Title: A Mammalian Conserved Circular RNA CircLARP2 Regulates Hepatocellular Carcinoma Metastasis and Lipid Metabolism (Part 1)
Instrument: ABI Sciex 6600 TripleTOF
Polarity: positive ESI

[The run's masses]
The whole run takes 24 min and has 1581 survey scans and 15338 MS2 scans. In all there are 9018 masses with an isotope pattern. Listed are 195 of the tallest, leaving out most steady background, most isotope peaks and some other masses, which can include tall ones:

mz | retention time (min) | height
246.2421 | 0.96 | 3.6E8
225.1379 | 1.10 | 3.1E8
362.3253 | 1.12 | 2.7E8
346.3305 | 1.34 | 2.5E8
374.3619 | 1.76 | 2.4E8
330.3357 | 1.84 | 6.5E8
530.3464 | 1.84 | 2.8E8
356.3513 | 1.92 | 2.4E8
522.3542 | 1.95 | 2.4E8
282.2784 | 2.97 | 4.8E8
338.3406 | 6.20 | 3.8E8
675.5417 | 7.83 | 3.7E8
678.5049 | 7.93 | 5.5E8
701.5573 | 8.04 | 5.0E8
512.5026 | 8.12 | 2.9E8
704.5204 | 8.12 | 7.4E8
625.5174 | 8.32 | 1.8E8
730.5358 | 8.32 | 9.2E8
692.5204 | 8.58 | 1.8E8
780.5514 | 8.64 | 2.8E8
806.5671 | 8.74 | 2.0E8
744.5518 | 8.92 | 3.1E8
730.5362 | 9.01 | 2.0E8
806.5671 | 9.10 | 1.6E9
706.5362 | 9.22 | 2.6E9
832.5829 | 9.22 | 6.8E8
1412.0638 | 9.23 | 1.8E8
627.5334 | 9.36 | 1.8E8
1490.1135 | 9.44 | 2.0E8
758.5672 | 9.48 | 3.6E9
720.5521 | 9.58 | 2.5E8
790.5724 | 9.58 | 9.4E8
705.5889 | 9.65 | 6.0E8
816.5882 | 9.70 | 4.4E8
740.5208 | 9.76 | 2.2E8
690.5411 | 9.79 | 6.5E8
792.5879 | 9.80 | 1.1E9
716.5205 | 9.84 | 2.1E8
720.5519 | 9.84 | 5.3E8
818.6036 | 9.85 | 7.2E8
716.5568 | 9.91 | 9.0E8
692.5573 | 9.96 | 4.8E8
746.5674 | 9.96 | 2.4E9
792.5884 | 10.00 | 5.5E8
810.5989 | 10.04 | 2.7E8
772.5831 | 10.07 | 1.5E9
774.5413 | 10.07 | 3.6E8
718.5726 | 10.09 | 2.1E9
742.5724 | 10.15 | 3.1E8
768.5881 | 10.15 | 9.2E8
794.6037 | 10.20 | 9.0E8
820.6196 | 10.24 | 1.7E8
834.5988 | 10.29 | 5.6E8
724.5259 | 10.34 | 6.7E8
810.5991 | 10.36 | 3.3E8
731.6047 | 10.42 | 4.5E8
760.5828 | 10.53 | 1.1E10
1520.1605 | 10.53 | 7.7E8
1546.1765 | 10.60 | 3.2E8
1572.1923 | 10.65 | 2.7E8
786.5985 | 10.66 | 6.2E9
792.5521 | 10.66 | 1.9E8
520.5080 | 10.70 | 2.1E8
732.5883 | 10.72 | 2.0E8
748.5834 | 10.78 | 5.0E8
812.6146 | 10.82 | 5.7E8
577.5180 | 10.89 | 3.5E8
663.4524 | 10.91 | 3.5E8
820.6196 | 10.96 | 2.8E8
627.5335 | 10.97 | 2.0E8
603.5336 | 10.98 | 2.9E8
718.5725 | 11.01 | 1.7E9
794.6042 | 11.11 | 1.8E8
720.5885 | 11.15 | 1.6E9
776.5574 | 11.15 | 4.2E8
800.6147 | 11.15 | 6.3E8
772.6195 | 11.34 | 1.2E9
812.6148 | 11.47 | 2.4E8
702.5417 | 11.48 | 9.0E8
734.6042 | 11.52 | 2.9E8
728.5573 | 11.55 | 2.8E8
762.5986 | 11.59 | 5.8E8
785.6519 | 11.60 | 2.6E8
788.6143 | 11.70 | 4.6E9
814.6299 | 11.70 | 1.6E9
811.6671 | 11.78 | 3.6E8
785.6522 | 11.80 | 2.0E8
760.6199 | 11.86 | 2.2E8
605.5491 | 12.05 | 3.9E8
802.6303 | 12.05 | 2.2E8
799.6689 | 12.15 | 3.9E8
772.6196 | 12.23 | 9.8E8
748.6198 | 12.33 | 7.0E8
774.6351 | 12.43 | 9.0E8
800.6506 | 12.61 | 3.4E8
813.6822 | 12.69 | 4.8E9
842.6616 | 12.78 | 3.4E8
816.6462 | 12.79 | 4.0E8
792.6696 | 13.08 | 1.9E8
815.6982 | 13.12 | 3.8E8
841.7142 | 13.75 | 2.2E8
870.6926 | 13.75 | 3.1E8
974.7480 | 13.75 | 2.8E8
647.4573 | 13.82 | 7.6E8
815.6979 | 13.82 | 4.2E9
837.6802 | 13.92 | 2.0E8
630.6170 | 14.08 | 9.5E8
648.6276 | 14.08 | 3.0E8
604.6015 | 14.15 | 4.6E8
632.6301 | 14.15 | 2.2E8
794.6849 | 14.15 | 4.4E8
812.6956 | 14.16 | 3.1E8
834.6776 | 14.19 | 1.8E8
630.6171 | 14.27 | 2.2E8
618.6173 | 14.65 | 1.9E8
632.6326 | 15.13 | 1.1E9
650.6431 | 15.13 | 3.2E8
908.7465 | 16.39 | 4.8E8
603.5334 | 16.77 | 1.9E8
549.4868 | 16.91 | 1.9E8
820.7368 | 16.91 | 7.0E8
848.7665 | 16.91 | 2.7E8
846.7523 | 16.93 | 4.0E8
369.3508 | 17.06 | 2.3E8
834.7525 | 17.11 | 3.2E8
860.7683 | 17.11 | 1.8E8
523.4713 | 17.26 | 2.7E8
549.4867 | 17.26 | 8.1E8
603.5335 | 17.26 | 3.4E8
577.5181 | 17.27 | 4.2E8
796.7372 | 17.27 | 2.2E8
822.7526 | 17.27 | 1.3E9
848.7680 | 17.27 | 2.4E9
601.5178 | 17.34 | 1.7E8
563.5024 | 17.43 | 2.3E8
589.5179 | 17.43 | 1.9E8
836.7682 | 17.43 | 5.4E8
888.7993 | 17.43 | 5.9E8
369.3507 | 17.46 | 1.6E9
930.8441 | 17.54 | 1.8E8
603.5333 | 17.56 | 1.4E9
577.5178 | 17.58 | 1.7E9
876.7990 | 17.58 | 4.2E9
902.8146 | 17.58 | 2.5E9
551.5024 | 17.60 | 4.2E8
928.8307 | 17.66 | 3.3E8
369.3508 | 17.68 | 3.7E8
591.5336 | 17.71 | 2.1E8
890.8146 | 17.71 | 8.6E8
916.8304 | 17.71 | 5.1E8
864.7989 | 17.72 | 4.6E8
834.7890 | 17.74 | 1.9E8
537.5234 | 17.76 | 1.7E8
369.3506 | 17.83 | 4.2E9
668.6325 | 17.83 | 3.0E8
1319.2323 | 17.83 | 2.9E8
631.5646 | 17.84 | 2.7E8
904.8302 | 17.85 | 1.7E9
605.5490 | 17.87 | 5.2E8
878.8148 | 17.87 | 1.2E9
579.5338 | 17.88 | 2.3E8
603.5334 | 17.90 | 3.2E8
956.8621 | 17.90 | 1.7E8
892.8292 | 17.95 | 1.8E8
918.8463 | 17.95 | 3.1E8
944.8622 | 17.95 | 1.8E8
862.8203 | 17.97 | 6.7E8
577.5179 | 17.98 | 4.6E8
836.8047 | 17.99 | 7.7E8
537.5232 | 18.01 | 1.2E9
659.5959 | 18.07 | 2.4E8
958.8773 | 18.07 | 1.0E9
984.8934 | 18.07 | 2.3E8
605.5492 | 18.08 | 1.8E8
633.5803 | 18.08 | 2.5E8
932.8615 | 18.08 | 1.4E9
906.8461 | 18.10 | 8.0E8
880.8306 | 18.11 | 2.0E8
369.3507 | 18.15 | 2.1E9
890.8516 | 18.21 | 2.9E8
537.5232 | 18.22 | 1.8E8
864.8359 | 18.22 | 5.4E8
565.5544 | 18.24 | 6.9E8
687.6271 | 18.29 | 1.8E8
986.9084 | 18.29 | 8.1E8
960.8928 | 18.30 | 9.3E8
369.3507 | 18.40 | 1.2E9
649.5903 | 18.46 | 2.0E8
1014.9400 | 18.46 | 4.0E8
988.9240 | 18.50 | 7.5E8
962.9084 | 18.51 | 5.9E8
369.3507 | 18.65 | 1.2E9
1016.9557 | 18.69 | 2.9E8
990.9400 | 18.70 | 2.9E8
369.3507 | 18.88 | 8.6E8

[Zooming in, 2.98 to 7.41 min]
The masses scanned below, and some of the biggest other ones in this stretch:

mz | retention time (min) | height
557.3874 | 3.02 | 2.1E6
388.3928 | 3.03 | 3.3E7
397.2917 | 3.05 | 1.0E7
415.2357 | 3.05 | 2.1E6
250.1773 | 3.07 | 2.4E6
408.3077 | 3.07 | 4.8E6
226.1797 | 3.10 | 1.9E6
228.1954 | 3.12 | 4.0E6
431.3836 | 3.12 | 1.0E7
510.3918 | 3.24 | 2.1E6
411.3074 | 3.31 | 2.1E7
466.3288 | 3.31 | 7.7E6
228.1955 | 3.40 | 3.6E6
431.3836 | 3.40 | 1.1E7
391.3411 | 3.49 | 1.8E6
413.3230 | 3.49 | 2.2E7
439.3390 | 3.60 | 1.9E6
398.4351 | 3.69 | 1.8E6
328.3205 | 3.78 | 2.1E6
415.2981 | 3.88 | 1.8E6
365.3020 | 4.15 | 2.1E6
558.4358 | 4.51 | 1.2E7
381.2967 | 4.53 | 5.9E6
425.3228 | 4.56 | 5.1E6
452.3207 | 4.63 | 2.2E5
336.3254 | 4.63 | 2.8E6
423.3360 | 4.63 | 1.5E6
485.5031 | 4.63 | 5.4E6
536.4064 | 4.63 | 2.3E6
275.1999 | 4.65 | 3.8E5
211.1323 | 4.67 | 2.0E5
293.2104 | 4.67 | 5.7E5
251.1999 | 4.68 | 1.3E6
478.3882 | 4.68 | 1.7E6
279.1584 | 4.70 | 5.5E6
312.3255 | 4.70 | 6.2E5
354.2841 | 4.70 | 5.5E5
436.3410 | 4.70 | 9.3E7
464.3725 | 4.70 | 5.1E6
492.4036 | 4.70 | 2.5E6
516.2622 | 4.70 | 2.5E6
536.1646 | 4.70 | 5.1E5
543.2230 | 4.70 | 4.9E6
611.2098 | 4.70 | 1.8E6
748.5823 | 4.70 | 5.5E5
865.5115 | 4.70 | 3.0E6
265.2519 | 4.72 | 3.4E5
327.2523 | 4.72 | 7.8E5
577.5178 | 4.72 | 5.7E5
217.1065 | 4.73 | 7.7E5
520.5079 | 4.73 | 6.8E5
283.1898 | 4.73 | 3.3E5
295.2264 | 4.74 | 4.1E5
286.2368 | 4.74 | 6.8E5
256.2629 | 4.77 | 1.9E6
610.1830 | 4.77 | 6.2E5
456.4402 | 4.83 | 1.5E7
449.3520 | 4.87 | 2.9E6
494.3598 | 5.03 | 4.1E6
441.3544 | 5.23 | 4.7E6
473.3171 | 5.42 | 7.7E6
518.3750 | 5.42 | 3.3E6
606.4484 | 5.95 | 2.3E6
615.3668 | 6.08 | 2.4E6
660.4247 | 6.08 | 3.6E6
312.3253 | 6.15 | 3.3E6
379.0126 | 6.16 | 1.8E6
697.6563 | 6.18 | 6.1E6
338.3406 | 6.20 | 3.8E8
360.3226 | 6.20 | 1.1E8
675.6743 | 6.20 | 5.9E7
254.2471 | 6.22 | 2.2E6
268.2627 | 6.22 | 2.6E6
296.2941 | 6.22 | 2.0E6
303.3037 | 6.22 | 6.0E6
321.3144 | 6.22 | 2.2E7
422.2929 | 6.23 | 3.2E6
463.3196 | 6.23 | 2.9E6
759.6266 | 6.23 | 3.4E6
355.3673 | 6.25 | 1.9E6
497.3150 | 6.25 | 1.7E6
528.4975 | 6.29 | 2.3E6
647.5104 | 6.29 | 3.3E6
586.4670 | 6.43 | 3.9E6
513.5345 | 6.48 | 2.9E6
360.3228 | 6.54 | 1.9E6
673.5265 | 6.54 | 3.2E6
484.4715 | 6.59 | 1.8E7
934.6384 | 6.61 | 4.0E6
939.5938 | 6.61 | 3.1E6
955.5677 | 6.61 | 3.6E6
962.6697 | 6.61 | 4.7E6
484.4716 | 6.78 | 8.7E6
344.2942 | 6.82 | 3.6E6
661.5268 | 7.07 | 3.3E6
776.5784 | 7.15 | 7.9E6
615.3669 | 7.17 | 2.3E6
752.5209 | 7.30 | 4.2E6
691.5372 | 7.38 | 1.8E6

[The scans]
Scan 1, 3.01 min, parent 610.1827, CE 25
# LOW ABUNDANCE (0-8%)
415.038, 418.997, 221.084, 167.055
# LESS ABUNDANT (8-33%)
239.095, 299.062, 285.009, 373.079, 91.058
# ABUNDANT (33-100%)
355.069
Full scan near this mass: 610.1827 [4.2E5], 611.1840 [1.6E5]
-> Reads as siloxane background ion.

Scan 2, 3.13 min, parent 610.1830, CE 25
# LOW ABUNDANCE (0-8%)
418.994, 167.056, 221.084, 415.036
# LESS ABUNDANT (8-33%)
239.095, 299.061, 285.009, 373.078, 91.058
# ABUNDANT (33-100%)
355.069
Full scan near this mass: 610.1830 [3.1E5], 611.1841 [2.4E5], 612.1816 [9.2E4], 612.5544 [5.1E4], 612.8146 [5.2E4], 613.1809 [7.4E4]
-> Reads as siloxane background ion.

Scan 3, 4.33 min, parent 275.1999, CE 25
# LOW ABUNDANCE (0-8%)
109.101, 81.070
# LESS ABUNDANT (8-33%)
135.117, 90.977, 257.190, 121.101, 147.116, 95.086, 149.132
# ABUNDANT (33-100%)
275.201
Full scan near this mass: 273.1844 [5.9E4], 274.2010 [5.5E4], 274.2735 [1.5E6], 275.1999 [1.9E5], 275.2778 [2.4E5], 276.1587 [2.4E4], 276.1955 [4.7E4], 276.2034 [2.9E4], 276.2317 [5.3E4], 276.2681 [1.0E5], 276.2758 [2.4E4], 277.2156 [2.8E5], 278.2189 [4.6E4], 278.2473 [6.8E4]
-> Ion formula C18H27O2+; adduct and structure open.
Annotated peaks:
81.070: C6H9+ (loss of C12H18O2)
95.086: C7H11+ (loss of C11H16O2)
109.101: C8H13+ (loss of C10H14O2)
121.101: C9H13+ (loss of C9H14O2)
135.117: C10H15+ (loss of C8H12O2)
147.116: C11H15+ (loss of C7H12O2)
149.132: C11H17+ (loss of C7H10O2)
257.190: C18H25O+ (loss of H2O)
275.201: C18H27O2+ (precursor)

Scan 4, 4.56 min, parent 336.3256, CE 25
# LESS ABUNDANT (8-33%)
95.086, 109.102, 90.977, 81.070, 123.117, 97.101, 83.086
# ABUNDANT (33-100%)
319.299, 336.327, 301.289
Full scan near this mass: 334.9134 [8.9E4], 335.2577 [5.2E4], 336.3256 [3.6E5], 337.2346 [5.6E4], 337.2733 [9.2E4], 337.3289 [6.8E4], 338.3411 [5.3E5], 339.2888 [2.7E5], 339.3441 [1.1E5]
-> Ion formula C22H42NO+; adduct and structure open.
Annotated peaks:
81.070: C6H9+
83.086: C6H11+
95.086: C7H11+
97.101: C7H13+
109.102: C8H13+
123.117: C9H15+
301.289: C22H37+ (loss of H2O + NH3)
319.299: C22H39O+ (loss of NH3)
336.327: C22H42NO+ (precursor)

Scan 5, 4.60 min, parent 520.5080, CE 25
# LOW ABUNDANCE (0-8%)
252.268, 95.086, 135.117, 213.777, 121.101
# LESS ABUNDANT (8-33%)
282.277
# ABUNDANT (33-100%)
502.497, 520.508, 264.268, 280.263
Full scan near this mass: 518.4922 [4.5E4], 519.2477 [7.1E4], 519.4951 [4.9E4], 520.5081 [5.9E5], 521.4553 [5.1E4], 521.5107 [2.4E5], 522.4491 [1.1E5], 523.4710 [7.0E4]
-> Fragments are those of a ceramide. Mass fits Cer 18:1;O2/16:0, C34H67NO3, as [M+H-H2O]+. Double-bond positions are not determined.
Annotated peaks:
95.086: C7H11+
121.101: C9H13+
135.117: C10H15+
264.268: C18H34N+
280.263: C18H34NO+
502.497: C34H64NO+ (loss of H2O)
520.508: C34H66NO2+ (precursor)

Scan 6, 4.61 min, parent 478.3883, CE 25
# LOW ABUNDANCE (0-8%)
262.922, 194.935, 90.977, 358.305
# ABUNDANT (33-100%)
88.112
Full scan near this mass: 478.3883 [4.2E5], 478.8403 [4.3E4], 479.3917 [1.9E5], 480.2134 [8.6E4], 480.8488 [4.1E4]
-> Best ion formula, uncertain: C29H52NO4+.
Annotated peaks:
88.112: C5H14N+

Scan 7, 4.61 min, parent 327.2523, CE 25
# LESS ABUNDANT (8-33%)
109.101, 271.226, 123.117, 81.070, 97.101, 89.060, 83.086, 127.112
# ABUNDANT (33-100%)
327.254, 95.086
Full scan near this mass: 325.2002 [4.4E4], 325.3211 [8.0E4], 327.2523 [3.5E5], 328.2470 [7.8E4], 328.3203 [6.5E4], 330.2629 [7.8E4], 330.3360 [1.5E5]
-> Ion formula C19H35O4+; adduct and structure open.
Annotated peaks:
81.070: C6H9+
83.086: C6H11+
95.086: C7H11+
97.101: C7H13+
109.101: C8H13+
123.117: C9H15+
127.112: C8H15O+
271.226: C16H31O3+ (loss of C3H4O)
327.254: C19H35O4+ (precursor)

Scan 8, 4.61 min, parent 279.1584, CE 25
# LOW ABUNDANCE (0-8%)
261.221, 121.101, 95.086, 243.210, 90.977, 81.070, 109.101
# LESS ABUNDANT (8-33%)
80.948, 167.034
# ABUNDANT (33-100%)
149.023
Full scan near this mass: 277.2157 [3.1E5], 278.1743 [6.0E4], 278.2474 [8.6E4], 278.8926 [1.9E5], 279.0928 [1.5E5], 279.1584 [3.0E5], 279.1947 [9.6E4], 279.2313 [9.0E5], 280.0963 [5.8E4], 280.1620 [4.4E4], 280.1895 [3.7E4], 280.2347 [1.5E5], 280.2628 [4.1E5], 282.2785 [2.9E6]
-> Likely formula C16H22O4 ([M+H]+, ion C16H23O4+). Likely class: Benzene and substituted derivatives.
Annotated peaks:
149.023: C8H5O3+ (loss of C8H18O)
167.034: C8H7O4+ (loss of C8H16)

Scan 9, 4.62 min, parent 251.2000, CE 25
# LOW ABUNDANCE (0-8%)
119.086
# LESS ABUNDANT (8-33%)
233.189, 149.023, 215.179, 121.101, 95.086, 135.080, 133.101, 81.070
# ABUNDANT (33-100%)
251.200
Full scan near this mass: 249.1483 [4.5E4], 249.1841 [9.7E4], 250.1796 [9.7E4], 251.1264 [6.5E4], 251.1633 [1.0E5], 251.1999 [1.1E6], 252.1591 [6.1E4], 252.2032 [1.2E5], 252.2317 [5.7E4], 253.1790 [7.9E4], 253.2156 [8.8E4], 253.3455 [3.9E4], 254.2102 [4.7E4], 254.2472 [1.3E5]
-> Ion formula C16H27O2+; adduct and structure open.
Annotated peaks:
81.070: C6H9+ (loss of C10H18O2)
95.086: C7H11+ (loss of C9H16O2)
119.086: C9H11+ (loss of C7H16O2)
121.101: C9H13+ (loss of C7H14O2)
133.101: C10H13+ (loss of C6H14O2)
135.080: C9H11O+ (loss of C7H16O)
215.179: C16H23+ (loss of 2 H2O)
233.189: C16H25O+ (loss of H2O)
251.200: C16H27O2+ (precursor)

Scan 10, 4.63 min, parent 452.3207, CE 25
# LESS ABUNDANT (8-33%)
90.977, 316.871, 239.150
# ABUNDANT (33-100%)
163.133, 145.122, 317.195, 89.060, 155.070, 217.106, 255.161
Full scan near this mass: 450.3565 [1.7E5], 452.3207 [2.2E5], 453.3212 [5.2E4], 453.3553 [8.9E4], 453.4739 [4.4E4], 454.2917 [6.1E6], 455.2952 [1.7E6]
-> [M+NH4]+ of C22H42O8; probably Bis[2-(2-butoxyethoxy)ethyl] hexandioate, CCCCOCCOCCOC(=O)CCCCC(=O)OCCOCCOCCCC or a near isomer.
Annotated peaks:
89.060: C4H9O2+
145.122: C8H17O2+
155.070: C8H11O3+
163.133: C8H19O3+
239.150: C10H23O6+
Chance of each structure for C22H42O8 [M+NH4]+:
Bis[2-(2-butoxyethoxy)ethyl] hexandioate, CCCCOCCOCCOC(=O)CCCCC(=O)OCCOCCOCCCC (0.34)
bis[2-(2-butoxyethoxy)ethyl] 2-propylpropanedioate, CCCCOCCOCCOC(=O)C(CCC)C(=O)OCCOCCOCCCC (0.04)
bis[2-[2-(2-methylpropoxy)ethoxy]ethyl] hexanedioate, CC(C)COCCOCCOC(=O)CCCCC(=O)OCCOCCOCC(C)C (0.04)
bis[2-(2-butoxyethoxy)ethyl] 3-methylpentanedioate, CCCCOCCOCCOC(=O)CC(C)CC(=O)OCCOCCOCCCC (0.03)
something else (0.55)

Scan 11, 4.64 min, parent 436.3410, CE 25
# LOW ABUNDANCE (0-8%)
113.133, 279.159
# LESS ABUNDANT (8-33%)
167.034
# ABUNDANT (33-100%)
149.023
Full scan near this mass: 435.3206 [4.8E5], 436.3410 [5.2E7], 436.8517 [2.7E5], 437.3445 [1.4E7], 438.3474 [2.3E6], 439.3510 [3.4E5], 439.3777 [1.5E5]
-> Likely formula C26H42O4 ([M+NH4]+, ion C26H46NO4+). Likely class: Benzene and substituted derivatives.
Annotated peaks:
113.133: C8H17+
149.023: C8H5O3+
167.034: C8H7O4+
Chance of each structure for C26H42O4 [M+NH4]+:
Dinonyl phthalate, CCCCCCCCCOC(=O)c1ccccc1C(=O)OCCCCCCCCC (0.10)
dinonan-2-yl benzene-1,3-dicarboxylate, CCCCCCCC(C)OC(=O)c1cccc(C(=O)OC(C)CCCCCCC)c1 (0.03)
Di(2,6-dimethyl-4-heptyl) phthalate, CC(C)CC(CC(C)C)OC(=O)c1ccccc1C(=O)OC(CC(C)C)CC(C)C (0.03)
something else (0.84)

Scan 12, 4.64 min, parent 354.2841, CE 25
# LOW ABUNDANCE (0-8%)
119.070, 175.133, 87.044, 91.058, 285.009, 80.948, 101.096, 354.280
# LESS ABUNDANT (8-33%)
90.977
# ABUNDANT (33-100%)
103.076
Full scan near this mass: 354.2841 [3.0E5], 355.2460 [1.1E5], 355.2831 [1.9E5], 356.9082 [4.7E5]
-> Best ion formula, uncertain: C17H40NO6+.
Annotated peaks:
87.044: C4H7O2+
103.076: C5H11O2+
119.070: C5H11O3+
175.133: C9H19O3+
Chance of each structure for C17H36O6 [M+NH4]+:
CCCCOCCOCCOCOCCOCCOCCCC (0.34)
something else (0.66)

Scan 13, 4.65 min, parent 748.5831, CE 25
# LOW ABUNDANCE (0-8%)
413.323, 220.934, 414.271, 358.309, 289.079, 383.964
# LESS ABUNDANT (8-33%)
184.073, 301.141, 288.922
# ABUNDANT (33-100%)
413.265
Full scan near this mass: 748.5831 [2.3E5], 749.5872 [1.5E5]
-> Candidate ion formulas, none certain: C41H83NO8P+, score 0.81. If right, neutral C41H82NO8P, [M+H]+. Under C41H83NO8P+: peaks explained: 413.265 C19H42O7P+, 301.141 C11H26O7P+, 184.073 C5H15NO4P+.

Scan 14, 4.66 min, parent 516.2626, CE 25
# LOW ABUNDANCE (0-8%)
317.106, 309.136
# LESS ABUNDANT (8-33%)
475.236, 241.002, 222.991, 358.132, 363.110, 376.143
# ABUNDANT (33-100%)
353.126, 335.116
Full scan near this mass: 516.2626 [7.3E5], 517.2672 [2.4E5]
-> Candidate ion formulas, none certain: C25H42NO8S+, score 0.21.

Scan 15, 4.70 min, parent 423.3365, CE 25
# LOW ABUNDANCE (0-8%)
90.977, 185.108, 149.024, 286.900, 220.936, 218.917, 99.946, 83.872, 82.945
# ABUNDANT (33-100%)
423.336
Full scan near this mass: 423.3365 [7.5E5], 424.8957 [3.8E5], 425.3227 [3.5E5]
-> Best ion formula, uncertain: C28H43N2O+. A better scan would help confirm this.

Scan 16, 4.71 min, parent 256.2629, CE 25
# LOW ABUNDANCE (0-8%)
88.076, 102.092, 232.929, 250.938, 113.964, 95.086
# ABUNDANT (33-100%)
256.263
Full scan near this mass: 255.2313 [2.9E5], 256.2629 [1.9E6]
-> Likely formula C16H33NO ([M+H]+, ion C16H34NO+). A better scan would help confirm this.
Annotated peaks:
88.076: C4H10NO+ (loss of C12H24)
95.086: C7H11+
102.092: C5H12NO+ (loss of C11H22)
256.263: C16H34NO+ (precursor)
Chance of each structure for C16H33NO [M+H]+:
Palmitamide, CCCCCCCCCCCCCCCC(N)=O (0.31)
N-tetradecylacetamide, CCCCCCCCCCCCCCNC(C)=O (0.06)
4-Dodecylmorpholine, CCCCCCCCCCCCN1CCOCC1 (0.03)
something else (0.60)

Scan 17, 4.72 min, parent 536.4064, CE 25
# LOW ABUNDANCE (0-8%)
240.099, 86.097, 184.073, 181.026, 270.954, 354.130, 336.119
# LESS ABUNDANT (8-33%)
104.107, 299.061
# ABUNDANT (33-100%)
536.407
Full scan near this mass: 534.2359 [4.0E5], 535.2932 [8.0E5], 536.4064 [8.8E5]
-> A weak lead: LPC O-20:1, C28H58NO6P, [M+H]+.
Annotated peaks:
86.097: C5H12N+
104.107: C5H14NO+
181.026: C5H10O5P+
184.073: C5H15NO4P+
240.099: C8H19NO5P+
536.407: C28H59NO6P+ (precursor)

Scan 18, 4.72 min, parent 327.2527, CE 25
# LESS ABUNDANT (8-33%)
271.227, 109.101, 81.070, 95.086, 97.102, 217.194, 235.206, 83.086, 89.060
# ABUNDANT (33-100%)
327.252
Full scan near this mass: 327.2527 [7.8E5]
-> Ion formula C19H35O4+; adduct and structure open.
Annotated peaks:
81.070: C6H9+
83.086: C6H11+
95.086: C7H11+
97.102: C7H13+
109.101: C8H13+
235.206: C16H27O+ (loss of C3H8O3)
271.227: C16H31O3+ (loss of C3H4O)
327.252: C19H35O4+ (precursor)

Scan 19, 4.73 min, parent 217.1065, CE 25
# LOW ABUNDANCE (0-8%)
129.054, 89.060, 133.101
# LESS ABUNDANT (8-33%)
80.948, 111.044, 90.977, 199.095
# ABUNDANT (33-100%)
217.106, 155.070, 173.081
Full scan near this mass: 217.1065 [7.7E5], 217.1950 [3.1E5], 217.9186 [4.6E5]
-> Likely formula C10H16O5 ([M+H]+, ion C10H17O5+).
Annotated peaks:
89.060: C4H9O2+ (loss of C6H8O3)
111.044: C6H7O2+ (loss of C4H10O3)
129.054: C6H9O3+ (loss of C4H8O2)
155.070: C8H11O3+ (loss of C2H6O2)
173.081: C8H13O4+ (loss of C2H4O)
217.106: C10H17O5+ (precursor)
Chance of each structure:
Lactone G (AA-DEG), O=C1CCCCC(=O)OCCOCCO1 as [M+H]+ (0.29)
bis(2-hydroxyethyl) hexanedioate, O=C(CCCCC(=O)OCCO)OCCO as [M+H-H2O]+ (0.05)
something else (0.66)

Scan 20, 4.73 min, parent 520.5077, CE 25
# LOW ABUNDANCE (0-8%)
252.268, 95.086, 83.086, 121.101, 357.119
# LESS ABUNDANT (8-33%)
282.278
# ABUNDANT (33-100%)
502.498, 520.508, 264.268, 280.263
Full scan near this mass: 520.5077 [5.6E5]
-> Fragments are those of a ceramide. Mass fits Cer 18:1;O2/16:0, C34H67NO3, as [M+H-H2O]+.
Annotated peaks:
83.086: C6H11+
95.086: C7H11+
121.101: C9H13+
252.268: C17H34N+
264.268: C18H34N+
502.498: C34H64NO+ (loss of H2O)
520.508: C34H66NO2+ (precursor)

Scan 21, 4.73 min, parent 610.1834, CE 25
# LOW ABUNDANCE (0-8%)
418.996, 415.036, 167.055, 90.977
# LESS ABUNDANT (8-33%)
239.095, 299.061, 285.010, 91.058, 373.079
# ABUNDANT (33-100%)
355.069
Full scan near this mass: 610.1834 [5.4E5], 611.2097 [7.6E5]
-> Reads as siloxane background ion.

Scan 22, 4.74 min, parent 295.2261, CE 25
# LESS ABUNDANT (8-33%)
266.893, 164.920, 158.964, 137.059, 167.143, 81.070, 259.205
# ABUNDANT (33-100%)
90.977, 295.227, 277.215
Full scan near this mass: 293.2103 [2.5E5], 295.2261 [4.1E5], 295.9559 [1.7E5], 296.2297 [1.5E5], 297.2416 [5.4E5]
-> Likely formula C18H30O3 ([M+H]+, ion C18H31O3+).

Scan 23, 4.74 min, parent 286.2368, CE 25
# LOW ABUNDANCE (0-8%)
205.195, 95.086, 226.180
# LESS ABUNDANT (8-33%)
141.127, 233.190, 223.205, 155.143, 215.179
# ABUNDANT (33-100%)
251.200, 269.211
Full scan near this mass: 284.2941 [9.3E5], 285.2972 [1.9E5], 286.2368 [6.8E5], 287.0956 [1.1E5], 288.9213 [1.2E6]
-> Ion formula C16H32NO3+; adduct and structure open.
Annotated peaks:
95.086: C7H11+ (loss of C9H21NO3)
141.127: C9H17O+ (loss of C7H15NO2)
155.143: C10H19O+ (loss of C6H13NO2)
205.195: C15H25+
215.179: C16H23+
226.180: C13H24NO2+ (loss of C3H8O)
233.190: C16H25O+ (loss of 2 H2O + NH3)
251.200: C16H27O2+ (loss of H2O + NH3)
269.211: C16H29O3+ (loss of NH3)

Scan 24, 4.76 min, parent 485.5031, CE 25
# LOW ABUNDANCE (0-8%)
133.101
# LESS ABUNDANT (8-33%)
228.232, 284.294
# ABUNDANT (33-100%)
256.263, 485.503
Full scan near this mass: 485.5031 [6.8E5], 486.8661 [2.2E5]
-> Candidate ion formulas, none certain: C30H65N2O2+, score 0.73. If right, neutral C30H64N2O2, [M+H]+. Under C30H65N2O2+: peaks explained: 256.263 C16H34NO+, 228.232 C14H30NO+, 133.101 C10H13+.

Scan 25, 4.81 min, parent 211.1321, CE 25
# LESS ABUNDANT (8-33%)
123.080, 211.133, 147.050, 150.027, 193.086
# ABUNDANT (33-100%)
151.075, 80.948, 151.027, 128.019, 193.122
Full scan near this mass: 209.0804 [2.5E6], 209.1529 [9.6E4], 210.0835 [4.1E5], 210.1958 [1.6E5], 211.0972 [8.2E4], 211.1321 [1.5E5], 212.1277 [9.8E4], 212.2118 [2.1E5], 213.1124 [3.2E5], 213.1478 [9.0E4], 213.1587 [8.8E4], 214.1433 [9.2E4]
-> Best ion formula, uncertain: C12H19O3+.
Annotated peaks:
123.080: C8H11O+ (loss of C4H8O2)
151.075: C9H11O2+ (loss of C3H8O)
193.122: C12H17O2+ (loss of H2O)
211.133: C12H19O3+ (precursor)

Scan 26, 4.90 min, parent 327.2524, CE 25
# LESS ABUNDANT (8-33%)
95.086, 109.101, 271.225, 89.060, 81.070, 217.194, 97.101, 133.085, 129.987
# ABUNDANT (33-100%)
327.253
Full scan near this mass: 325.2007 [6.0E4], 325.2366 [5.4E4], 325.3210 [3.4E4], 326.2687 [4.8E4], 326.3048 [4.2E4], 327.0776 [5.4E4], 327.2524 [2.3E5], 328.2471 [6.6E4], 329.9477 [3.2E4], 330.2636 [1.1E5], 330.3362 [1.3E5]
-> Ion formula C19H35O4+; adduct and structure open.
Annotated peaks:
81.070: C6H9+
95.086: C7H11+
97.101: C7H13+
109.101: C8H13+
217.194: C16H25+
327.253: C19H35O4+ (precursor)

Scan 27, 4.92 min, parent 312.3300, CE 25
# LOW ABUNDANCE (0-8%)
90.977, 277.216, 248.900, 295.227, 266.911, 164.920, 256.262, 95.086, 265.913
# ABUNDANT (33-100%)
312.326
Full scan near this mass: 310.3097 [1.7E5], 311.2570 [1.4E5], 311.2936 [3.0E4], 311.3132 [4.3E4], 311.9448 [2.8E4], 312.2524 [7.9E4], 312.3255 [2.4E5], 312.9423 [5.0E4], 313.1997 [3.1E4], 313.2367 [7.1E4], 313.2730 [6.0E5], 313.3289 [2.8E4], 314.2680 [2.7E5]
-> Low-mass fragments fit 95.086 C7H11+.

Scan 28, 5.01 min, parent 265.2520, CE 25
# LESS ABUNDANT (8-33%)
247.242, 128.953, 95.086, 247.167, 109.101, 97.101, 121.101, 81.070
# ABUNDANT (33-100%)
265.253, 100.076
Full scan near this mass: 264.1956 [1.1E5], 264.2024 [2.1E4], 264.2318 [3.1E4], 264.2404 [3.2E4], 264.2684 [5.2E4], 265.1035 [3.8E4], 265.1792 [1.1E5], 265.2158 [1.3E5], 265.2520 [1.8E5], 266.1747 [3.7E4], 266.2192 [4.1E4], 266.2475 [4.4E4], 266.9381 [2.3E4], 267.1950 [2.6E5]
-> Ion formula C18H33O+; adduct and structure open. The spectrum may be mixed.
Annotated peaks:
81.070: C6H9+ (loss of C12H24O)
95.086: C7H11+ (loss of C11H22O)
97.101: C7H13+ (loss of C11H20O)
109.101: C8H13+ (loss of C10H20O)
121.101: C9H13+ (loss of C9H20O)
247.242: C18H31+ (loss of H2O)
265.253: C18H33O+ (precursor)

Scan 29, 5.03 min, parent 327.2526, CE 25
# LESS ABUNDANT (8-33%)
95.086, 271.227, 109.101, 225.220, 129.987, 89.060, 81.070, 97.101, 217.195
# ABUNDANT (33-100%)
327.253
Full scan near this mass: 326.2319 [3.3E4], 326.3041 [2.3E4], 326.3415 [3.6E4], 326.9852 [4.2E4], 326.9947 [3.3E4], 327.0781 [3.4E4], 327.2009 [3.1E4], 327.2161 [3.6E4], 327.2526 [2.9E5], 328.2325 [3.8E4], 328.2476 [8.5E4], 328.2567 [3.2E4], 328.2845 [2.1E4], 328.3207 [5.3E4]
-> Ion formula C19H35O4+; adduct and structure open. A better scan would help confirm this.
Annotated peaks:
81.070: C6H9+
95.086: C7H11+
97.101: C7H13+
109.101: C8H13+
217.195: C16H25+
271.227: C16H31O3+ (loss of C3H4O)
327.253: C19H35O4+ (precursor)

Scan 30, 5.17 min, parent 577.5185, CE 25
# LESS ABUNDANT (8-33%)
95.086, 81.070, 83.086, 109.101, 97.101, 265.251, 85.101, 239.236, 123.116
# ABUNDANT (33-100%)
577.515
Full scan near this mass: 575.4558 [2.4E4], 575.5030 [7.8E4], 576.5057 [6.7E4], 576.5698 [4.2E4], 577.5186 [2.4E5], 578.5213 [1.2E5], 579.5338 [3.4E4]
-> Low-mass fragments fit 109.101 C8H13+, 97.101 C7H13+, 95.086 C7H11+, 85.101 C6H13+, 83.086 C6H11+, 81.070 C6H9+.

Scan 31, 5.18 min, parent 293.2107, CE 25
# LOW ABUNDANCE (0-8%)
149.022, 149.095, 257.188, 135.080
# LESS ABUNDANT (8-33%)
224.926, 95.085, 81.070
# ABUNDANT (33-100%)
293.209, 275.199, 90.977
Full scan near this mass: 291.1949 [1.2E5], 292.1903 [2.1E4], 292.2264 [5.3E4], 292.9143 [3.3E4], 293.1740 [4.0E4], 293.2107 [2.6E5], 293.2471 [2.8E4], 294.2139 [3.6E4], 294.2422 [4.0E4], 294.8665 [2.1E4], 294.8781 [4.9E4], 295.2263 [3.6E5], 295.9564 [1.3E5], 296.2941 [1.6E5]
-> Low-mass fragments fit 95.085 C7H11+, 81.070 C6H9+.

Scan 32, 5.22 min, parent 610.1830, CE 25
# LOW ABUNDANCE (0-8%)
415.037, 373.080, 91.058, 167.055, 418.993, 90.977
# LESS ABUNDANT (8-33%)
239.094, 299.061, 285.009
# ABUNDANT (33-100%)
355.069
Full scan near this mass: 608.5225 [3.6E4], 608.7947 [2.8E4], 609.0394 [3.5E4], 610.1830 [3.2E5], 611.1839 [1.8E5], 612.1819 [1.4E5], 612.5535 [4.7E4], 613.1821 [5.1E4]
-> Reads as siloxane background ion.

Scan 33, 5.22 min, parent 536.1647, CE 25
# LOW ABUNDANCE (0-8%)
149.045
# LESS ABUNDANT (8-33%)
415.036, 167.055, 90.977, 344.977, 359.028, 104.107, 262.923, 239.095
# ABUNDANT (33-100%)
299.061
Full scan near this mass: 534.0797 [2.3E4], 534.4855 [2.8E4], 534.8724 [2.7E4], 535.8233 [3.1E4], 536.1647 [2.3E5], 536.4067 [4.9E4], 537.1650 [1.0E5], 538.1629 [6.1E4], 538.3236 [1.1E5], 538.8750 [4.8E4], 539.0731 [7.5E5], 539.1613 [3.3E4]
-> Reads as siloxane background ion.

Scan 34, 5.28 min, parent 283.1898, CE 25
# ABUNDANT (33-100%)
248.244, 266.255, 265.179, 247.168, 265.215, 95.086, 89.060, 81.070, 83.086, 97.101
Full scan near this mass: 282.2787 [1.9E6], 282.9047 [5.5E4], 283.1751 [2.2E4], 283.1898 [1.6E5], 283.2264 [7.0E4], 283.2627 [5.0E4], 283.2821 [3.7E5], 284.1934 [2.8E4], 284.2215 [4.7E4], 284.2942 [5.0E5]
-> Best ion formula, uncertain: C16H27O4+. The spectrum may be mixed.

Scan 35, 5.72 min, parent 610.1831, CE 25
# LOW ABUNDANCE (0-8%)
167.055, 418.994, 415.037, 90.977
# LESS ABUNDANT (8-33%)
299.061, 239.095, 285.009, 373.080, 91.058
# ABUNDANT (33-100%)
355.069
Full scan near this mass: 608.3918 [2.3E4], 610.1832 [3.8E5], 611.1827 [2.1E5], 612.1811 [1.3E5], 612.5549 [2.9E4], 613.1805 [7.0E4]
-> Reads as siloxane background ion.

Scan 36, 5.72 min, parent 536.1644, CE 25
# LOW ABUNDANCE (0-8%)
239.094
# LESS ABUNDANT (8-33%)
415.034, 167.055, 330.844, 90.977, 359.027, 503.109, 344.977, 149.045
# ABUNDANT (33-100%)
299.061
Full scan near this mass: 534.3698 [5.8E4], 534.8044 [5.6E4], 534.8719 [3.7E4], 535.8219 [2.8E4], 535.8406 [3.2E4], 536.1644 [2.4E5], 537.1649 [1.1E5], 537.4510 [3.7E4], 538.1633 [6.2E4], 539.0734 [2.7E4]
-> Reads as siloxane background ion.

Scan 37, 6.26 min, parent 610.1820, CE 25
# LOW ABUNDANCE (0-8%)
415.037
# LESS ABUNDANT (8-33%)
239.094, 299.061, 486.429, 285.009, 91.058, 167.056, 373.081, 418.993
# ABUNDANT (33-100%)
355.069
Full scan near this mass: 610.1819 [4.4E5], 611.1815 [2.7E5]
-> Reads as siloxane background ion.

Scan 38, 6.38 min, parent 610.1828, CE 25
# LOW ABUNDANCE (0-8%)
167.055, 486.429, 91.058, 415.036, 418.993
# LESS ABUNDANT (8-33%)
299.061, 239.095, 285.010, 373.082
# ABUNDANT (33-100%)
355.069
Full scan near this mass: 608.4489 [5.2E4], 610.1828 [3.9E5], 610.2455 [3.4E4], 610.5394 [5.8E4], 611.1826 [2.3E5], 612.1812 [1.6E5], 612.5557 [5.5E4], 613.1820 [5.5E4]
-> Reads as siloxane background ion.

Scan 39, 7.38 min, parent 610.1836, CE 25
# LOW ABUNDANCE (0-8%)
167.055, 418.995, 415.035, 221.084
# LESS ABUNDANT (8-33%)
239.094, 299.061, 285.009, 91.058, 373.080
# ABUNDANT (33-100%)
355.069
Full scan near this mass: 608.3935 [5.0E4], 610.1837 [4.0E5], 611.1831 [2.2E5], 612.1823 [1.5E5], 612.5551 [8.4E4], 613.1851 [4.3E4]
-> Reads as siloxane background ion.

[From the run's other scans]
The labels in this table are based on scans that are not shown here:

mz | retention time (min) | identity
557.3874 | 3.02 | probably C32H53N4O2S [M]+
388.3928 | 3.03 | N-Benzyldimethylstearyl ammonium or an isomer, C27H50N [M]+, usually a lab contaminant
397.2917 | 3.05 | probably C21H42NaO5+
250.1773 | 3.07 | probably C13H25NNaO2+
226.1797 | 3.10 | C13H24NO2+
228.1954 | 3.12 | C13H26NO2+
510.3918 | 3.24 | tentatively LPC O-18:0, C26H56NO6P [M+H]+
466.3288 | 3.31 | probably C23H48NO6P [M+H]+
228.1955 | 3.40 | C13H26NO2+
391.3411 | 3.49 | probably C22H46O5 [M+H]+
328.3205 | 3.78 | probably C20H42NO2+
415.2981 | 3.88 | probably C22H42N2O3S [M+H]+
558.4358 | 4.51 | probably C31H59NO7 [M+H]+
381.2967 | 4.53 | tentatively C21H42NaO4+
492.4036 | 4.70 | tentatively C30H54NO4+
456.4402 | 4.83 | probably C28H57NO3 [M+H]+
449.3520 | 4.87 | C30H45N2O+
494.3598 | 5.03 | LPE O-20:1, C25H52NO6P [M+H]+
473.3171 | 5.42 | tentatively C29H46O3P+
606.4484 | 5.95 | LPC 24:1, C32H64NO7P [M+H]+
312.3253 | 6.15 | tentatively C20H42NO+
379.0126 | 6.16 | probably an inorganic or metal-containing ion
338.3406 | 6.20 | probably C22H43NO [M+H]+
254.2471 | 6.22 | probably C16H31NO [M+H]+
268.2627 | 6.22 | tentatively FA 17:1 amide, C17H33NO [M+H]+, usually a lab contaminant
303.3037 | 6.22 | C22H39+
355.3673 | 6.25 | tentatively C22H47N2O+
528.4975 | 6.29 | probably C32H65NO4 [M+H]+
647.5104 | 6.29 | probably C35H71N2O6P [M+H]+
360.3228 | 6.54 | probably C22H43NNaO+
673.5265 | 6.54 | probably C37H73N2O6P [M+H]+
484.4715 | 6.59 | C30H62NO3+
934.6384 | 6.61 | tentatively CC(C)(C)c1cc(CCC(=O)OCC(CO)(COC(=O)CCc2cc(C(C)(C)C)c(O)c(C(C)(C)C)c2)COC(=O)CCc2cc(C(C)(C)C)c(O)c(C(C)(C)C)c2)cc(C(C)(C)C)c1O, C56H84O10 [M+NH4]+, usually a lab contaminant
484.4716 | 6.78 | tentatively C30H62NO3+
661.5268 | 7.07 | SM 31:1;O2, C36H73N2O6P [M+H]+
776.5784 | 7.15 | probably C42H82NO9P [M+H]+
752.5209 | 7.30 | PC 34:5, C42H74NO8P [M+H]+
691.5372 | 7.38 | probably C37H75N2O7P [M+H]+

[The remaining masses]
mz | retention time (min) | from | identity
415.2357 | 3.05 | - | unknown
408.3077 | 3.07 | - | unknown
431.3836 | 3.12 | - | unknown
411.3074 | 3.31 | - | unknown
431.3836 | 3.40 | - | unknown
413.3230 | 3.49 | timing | probably [M+Na]+ of the molecule that gives 391.3411 (C22H46O5)
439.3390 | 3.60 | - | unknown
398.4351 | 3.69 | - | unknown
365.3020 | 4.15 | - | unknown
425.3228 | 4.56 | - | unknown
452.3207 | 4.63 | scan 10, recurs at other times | likely Bis[2-(2-butoxyethoxy)ethyl] hexandioate or an isomer, C22H42O8 [M+NH4]+, usually a lab contaminant (perhaps background, or a peak's tail)
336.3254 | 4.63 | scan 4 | C22H42NO+
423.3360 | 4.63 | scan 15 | tentatively C28H43N2O+
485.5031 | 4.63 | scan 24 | unknown
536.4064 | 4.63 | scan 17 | tentatively LPC O-20:1, C28H58NO6P [M+H]+
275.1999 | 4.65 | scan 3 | C18H27O2+
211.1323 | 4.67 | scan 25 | tentatively C12H19O3+
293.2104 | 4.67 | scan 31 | unknown
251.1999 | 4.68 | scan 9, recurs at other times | C16H27O2+ (perhaps background, or a peak's tail)
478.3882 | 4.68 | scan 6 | tentatively C29H52NO4+
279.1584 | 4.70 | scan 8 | probably C16H22O4 [M+H]+
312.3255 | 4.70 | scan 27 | unknown
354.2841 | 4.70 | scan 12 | tentatively C17H40NO6+
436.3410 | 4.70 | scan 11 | probably C26H42O4 [M+NH4]+
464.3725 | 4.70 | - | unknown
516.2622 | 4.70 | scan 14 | unknown
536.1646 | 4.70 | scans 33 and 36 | probably a siloxane background ion
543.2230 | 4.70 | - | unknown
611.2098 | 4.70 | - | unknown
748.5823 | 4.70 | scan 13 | unknown
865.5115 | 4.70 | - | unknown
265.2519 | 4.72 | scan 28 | C18H33O+ (the spectrum may be mixed)
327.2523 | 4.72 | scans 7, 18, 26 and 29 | C19H35O4+
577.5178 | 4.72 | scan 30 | unknown
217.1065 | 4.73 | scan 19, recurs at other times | probably C10H16O5 [M+H]+ (perhaps background, or a peak's tail)
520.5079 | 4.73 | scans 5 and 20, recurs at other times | Cer 18:1;O2/16:0, C34H67NO3 [M+H-H2O]+ (perhaps background, or a peak's tail)
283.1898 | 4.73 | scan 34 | tentatively C16H27O4+ (the spectrum may be mixed)
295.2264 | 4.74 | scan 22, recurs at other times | probably C18H30O3 [M+H]+ (perhaps background, or a peak's tail)
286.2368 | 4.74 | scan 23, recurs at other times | C16H32NO3+ (perhaps background, or a peak's tail)
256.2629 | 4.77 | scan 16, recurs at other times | probably C16H33NO [M+H]+ (perhaps background, or a peak's tail)
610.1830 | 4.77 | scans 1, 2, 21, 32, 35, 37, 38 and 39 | probably a siloxane background ion
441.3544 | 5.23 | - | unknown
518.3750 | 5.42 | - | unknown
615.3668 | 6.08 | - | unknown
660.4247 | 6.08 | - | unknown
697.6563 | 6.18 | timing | probably [2M+Na]+ of the molecule that gives 338.3406 (C22H43NO)
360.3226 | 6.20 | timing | probably [M+Na]+ of the molecule that gives 338.3406 (C22H43NO)
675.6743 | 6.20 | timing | probably [2M+H]+ of the molecule that gives 338.3406 (C22H43NO)
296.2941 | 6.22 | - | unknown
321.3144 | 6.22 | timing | probably [M+H-NH3]+ of the molecule that gives 338.3406 (C22H43NO)
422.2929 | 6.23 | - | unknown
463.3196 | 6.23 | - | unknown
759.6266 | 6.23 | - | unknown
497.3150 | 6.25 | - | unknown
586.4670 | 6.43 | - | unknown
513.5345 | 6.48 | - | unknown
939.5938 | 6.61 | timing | probably [M+Na]+ of the molecule that gives 934.6384 (C56H84O10), usually a lab contaminant
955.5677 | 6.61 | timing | probably [M+K]+ of the molecule that gives 934.6384 (C56H84O10), usually a lab contaminant
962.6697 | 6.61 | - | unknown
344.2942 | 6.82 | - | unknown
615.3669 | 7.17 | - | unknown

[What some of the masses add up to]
- At 3.49 min, 2 masses probably come from one molecule, C22H46O5: 391.3411 [M+H]+ and 413.3230 [M+Na]+.
- At 6.20 min, 5 masses probably come from one molecule, C22H43NO: 338.3406 [M+H]+, 360.3226 [M+Na]+, 675.6743 [2M+H]+, 697.6563 [2M+Na]+ and 321.3144 [M+H-NH3]+.
- At 6.61 min, 3 masses probably come from one molecule, tentatively CC(C)(C)c1cc(CCC(=O)OCC(CO)(COC(=O)CCc2cc(C(C)(C)C)c(O)c(C(C)(C)C)c2)COC(=O)CCc2cc(C(C)(C)C)c(O)c(C(C)(C)C)c2)cc(C(C)(C)C)c1O (C56H84O10), usually a lab contaminant: 934.6384 [M+NH4]+, 939.5938 [M+Na]+ and 955.5677 [M+K]+.